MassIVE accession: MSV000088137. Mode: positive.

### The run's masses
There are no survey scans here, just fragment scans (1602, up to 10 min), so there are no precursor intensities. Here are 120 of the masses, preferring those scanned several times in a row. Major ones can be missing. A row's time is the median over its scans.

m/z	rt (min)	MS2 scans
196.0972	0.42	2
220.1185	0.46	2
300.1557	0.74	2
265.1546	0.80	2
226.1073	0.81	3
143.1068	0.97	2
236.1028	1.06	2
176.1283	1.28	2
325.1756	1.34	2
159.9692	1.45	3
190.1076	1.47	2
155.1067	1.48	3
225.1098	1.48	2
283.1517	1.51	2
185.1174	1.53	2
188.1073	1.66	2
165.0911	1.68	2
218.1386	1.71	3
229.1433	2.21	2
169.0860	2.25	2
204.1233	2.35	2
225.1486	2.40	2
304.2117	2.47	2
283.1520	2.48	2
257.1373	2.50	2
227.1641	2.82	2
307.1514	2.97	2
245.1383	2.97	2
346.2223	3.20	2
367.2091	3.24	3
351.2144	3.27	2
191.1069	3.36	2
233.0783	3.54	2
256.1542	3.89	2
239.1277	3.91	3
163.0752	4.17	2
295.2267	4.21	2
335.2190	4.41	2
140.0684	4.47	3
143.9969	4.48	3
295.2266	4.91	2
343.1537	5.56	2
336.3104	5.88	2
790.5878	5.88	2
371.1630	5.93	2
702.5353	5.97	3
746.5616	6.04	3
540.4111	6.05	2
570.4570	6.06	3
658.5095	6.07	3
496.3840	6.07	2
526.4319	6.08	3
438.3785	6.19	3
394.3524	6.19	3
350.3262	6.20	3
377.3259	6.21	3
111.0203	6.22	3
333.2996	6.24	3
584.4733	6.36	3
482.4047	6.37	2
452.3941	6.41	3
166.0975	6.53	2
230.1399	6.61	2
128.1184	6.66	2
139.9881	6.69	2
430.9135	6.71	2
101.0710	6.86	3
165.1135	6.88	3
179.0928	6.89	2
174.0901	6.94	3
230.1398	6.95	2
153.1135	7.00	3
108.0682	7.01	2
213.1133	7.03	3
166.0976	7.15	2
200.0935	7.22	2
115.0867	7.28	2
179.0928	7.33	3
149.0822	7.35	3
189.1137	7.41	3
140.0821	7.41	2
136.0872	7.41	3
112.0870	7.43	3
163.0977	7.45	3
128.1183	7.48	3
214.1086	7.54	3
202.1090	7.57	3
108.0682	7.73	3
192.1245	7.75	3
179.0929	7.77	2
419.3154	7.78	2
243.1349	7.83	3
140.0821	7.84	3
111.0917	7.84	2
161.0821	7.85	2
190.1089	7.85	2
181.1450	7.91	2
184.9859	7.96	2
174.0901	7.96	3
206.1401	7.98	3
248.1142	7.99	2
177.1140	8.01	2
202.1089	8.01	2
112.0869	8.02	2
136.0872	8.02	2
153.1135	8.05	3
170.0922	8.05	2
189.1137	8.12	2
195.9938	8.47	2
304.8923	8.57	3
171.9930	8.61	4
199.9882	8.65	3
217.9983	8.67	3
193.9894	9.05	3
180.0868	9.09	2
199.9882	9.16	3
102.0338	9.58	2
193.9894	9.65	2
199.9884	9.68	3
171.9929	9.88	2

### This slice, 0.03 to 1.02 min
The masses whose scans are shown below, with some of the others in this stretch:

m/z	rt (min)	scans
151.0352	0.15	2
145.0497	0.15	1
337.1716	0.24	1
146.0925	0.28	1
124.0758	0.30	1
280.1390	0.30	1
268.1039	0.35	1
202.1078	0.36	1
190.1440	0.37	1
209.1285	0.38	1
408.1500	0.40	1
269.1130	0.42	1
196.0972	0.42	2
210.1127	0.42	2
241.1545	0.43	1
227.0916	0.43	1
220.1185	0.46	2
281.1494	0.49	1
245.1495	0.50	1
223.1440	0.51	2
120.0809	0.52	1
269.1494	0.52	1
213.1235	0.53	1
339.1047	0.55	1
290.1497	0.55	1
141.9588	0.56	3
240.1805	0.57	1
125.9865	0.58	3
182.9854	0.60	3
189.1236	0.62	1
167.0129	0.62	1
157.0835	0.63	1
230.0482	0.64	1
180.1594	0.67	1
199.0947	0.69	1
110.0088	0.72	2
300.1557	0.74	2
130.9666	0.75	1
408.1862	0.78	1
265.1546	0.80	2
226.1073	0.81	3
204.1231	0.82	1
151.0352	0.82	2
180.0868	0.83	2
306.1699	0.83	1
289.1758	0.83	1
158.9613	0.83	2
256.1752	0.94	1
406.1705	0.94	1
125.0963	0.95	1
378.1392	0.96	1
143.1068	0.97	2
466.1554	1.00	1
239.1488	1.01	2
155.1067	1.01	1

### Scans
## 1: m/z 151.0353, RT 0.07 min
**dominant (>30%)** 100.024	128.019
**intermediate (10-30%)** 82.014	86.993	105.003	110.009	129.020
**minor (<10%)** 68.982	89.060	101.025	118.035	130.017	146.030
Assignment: Reads as magnesium adduct ion (MgC5H7N2O2+).

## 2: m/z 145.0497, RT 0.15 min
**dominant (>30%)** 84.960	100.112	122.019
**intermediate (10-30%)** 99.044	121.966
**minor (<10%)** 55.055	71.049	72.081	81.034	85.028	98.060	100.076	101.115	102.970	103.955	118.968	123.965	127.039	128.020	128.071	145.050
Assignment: Composition C6H9O4+; not identified further. Much of the strong signal is not assigned to this ion.

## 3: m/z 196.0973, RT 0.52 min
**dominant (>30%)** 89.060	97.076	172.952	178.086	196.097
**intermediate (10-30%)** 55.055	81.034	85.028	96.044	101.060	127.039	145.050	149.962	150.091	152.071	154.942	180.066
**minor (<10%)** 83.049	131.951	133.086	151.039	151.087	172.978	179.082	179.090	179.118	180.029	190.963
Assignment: Mass differences fit H2O to 178.086, CH2O2 to 150.091. By mass alone: 152.071 C8H10NO2+, 151.087 C8H11N2O+, 150.091 C9H12NO+, 127.039 C6H7O3+, 101.060 C5H9O2+, 96.044 C5H6NO+, 89.060 C4H9O2+, 85.028 C4H5O2+, 83.049 C5H7O+, 81.034 C5H5O+, 55.055 C4H7+.

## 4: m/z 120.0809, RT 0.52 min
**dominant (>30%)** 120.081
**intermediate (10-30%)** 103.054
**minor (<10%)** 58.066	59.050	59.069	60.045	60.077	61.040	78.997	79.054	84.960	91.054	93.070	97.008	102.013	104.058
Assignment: Composition C8H10N+; not identified further. This scan alone may not settle the call.
Peak assignments:
120.081 = C8H10N+ (precursor)
103.054 = C8H7+ (loss of NH3)
93.070 = C7H9+ (loss of HCN)
91.054 = C7H7+ (loss of CH3N)

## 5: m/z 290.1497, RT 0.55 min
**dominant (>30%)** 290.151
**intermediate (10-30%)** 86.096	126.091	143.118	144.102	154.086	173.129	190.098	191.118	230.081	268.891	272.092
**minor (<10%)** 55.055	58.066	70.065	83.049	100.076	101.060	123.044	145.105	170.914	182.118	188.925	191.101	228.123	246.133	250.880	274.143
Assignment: Ion formula probably C15H20N3O3+.
Peak assignments:
290.151 = C15H20N3O3+ (precursor)
230.081 = C13H12NO3+ (loss of C2H8N2)
191.118 = C11H15N2O+ (loss of C4H5NO2)
190.098 = C10H12N3O+
182.118 = C10H16NO2+
154.086 = C8H12NO2+
144.102 = C7H14NO2+
143.118 = C7H15N2O+
126.091 = C7H12NO+
123.044 = C7H7O2+
101.060 = C5H9O2+
100.076 = C5H10NO+
86.096 = C5H12N+
83.049 = C5H7O+
70.065 = C4H8N+
58.066 = C3H8N+
55.055 = C4H7+

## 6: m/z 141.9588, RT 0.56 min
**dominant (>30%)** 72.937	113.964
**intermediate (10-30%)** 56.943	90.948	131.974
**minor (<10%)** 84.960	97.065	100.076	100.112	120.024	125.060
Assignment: Likely inorganic or metal-containing ion.

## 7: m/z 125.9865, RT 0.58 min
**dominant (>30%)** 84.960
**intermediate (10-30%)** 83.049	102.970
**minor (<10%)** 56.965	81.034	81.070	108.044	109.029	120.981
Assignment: Reads as calcium adduct ion (CaC3H4NO2+).

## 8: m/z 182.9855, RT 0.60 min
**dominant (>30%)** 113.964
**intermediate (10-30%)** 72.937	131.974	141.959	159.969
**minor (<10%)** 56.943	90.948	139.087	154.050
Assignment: Likely inorganic or metal-containing ion.

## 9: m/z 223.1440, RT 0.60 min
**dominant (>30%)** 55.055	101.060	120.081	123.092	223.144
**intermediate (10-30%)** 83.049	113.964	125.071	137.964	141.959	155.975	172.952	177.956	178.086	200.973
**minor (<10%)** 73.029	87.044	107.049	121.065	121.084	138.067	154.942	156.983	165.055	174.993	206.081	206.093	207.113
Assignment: Ion formula probably C12H19N2O2+.
Peak assignments:
223.144 = C12H19N2O2+ (precursor)
207.113 = C11H15N2O2+ (loss of CH4)
178.086 = C10H12NO2+ (loss of C2H7N)
125.071 = C6H9N2O+ (loss of C6H10O)
123.092 = C7H11N2+
121.065 = C8H9O+
120.081 = C8H10N+
107.049 = C7H7O+
101.060 = C5H9O2+
87.044 = C4H7O2+
83.049 = C5H7O+
73.029 = C3H5O2+
55.055 = C4H7+

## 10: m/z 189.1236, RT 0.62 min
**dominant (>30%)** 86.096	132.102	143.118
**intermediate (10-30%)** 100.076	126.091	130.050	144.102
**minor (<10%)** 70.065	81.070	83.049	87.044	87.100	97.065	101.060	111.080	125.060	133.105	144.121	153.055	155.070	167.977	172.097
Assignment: C8H16N2O3, [M+H]+: Gly-Leu or an isomer (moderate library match). CC(C)CC(NC(=O)CN)C(=O)O Alternative with the same formula: Gly-Ile (CCC(C)C(NC(=O)CN)C(=O)O).
Peak assignments:
143.118 = C7H15N2O+ (loss of CH2O2)
132.102 = C6H14NO2+ (loss of C2H3NO)
86.096 = C5H12N+

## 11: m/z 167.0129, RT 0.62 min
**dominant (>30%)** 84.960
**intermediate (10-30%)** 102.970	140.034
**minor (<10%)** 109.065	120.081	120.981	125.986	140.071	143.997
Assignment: Reads as calcium adduct ion (CaC5H7N2O2+).

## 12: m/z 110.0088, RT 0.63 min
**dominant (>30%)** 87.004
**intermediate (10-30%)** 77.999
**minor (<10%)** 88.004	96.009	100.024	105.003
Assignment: Reads as magnesium adduct ion (MgC3H4NO2+).

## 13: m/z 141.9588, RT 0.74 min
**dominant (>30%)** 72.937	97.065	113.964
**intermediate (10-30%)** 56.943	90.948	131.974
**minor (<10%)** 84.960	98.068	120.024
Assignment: Reads as iron adduct ion (FeC3H4NO2+).

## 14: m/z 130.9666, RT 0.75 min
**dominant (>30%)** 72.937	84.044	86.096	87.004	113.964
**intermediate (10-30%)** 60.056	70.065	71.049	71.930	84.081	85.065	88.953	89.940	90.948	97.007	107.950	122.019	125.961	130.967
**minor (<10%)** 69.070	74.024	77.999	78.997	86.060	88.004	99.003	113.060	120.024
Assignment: Reads as iron adduct ion (FeC2H5NO2+).

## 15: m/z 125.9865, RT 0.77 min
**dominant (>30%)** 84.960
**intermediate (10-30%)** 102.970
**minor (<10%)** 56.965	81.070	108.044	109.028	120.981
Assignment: Reads as calcium adduct ion (CaC3H4NO2+).

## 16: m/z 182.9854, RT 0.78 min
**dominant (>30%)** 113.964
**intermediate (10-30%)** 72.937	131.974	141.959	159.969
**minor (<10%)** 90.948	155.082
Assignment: Likely inorganic or metal-containing ion.

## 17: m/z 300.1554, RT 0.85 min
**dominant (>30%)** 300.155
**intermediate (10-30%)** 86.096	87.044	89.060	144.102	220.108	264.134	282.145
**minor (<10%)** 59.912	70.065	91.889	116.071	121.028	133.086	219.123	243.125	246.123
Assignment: C13H22N3O5+; most likely C13H21N3O5 as [M+H]+. No structure assigned. This scan alone may not settle the call.
Peak assignments:
300.155 = C13H22N3O5+ (precursor)
282.145 = C13H20N3O4+ (loss of H2O)
264.134 = C13H18N3O3+ (loss of 2 H2O)
246.123 = C13H16N3O2+ (loss of 3 H2O)
220.108 = C11H14N3O2+
219.123 = C10H19O5+ (loss of C3H3N3)
144.102 = C7H14NO2+
133.086 = C6H13O3+
121.028 = C7H5O2+
116.071 = C5H10NO2+
89.060 = C4H9O2+
87.044 = C4H7O2+
86.096 = C5H12N+
70.065 = C4H8N+

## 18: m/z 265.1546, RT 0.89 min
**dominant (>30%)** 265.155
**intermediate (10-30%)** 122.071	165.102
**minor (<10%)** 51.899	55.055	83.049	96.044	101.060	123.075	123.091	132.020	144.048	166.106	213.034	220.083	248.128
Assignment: Ion formula probably C14H21N2O3+. This scan alone may not settle the call.

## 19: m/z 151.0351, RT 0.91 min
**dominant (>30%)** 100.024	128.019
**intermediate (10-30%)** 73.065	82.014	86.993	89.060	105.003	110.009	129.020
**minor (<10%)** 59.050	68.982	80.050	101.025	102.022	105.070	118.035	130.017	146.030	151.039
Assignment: Reads as magnesium adduct ion (MgC5H7N2O2+).

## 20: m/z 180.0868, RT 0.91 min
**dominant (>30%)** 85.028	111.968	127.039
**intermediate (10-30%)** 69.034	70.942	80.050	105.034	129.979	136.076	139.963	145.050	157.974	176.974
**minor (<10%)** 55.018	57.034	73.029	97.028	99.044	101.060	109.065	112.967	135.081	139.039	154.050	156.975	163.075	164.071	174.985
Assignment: C6H14NO5+; most likely C6H10O5 as [M+NH4]+. No structure assigned. Much of the strong signal is not assigned to this ion.

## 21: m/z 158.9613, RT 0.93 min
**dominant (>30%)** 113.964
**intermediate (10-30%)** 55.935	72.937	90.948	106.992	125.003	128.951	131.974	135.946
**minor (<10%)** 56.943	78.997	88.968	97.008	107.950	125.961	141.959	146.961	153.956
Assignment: Likely inorganic or metal-containing ion.

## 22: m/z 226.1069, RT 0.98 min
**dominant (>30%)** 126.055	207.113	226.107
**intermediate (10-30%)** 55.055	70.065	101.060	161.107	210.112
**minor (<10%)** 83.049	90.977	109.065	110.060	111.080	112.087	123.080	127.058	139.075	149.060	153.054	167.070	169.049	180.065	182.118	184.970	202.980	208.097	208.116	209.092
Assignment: C11H16NO4+; most likely C11H15NO4 as [M+H]+. No structure assigned.
Peak assignments:
226.107 = C11H16NO4+ (precursor)
208.097 = C11H14NO3+ (loss of H2O)
182.118 = C10H16NO2+ (loss of CO2)
180.065 = C9H10NO3+ (loss of C2H6O)
169.049 = C8H9O4+ (loss of C3H7N)
167.070 = C9H11O3+ (loss of C2H5NO)
153.054 = C8H9O3+ (loss of C3H7NO)
149.060 = C9H9O2+ (loss of C2H7NO2)
139.075 = C8H11O2+ (loss of C3H5NO2)
126.055 = C6H8NO2+
123.080 = C8H11O+
111.080 = C7H11O+
110.060 = C6H8NO+
109.065 = C7H9O+
101.060 = C5H9O2+
83.049 = C5H7O+
70.065 = C4H8N+
55.055 = C4H7+
Candidates for C11H15NO4 [M+H]+, with the chance of each:
5-(3-hydroxy-2-methyl-4-oxo-1-pyridinyl)pentanoic acid, Cc1c(O)c(=O)ccn1CCCCC(=O)O, p=0.16
other, p=0.84

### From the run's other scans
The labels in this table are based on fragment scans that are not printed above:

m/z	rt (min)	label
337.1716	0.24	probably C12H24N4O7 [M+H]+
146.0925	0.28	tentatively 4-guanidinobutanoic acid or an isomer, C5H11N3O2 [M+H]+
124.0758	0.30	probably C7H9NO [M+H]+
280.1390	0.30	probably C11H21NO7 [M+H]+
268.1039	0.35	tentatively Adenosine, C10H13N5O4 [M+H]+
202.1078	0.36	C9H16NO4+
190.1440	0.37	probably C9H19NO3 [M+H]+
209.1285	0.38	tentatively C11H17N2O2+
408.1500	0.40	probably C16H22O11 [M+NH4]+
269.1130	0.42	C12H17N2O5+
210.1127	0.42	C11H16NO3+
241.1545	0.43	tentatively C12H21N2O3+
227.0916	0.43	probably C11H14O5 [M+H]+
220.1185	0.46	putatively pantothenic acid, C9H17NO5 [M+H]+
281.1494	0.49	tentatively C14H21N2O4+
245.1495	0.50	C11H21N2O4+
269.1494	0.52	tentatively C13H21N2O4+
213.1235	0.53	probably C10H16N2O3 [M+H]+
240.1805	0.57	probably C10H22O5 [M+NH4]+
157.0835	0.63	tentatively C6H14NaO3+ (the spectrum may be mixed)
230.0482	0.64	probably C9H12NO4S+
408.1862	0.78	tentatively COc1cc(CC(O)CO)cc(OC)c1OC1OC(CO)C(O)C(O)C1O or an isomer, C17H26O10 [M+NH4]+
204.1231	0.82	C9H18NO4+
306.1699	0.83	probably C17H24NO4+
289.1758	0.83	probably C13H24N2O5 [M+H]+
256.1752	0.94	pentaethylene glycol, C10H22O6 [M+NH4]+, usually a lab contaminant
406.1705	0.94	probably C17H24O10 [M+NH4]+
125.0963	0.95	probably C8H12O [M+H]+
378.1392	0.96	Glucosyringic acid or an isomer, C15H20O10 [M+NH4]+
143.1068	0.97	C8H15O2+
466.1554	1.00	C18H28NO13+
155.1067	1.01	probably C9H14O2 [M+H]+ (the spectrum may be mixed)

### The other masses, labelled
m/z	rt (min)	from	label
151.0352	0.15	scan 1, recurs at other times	probably a magnesium adduct ion (perhaps background, or a peak's tail)
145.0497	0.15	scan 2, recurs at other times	probably C6H9O4+ (the spectrum may be mixed) (perhaps background, or a peak's tail)
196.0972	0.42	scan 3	unknown
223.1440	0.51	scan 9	tentatively C12H19N2O2+
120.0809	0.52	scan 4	probably C8H10N+
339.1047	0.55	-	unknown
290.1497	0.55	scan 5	tentatively C15H20N3O3+
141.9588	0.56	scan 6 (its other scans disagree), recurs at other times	probably an inorganic or metal-containing ion (perhaps background, or a peak's tail)
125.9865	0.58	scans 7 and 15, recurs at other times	probably a calcium adduct ion (perhaps background, or a peak's tail)
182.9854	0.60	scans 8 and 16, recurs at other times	probably an inorganic or metal-containing ion (perhaps background, or a peak's tail)
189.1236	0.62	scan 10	tentatively Gly-Leu or an isomer, C8H16N2O3 [M+H]+
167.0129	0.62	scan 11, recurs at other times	probably a calcium adduct ion (perhaps background, or a peak's tail)
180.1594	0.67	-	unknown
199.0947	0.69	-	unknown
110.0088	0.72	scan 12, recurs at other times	probably a magnesium adduct ion (perhaps background, or a peak's tail)
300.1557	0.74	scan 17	probably C13H21N3O5 [M+H]+
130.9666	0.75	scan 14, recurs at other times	probably an iron adduct ion (perhaps background, or a peak's tail)
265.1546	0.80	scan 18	tentatively C14H21N2O3+
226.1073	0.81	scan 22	probably C11H15NO4 [M+H]+
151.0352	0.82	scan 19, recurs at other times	probably a magnesium adduct ion (perhaps background, or a peak's tail)
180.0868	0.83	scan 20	probably C6H10O5 [M+NH4]+ (the spectrum may be mixed)
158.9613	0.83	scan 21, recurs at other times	probably an inorganic or metal-containing ion (perhaps background, or a peak's tail)
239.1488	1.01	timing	probably [M+H]+ of the molecule that gives 256.1752 (pentaethylene glycol), usually a lab contaminant

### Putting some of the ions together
- At 0.94 min, 2 masses probably come from one molecule, pentaethylene glycol (C10H22O6), usually a lab contaminant: 256.1752 [M+NH4]+ and 239.1488 [M+H]+.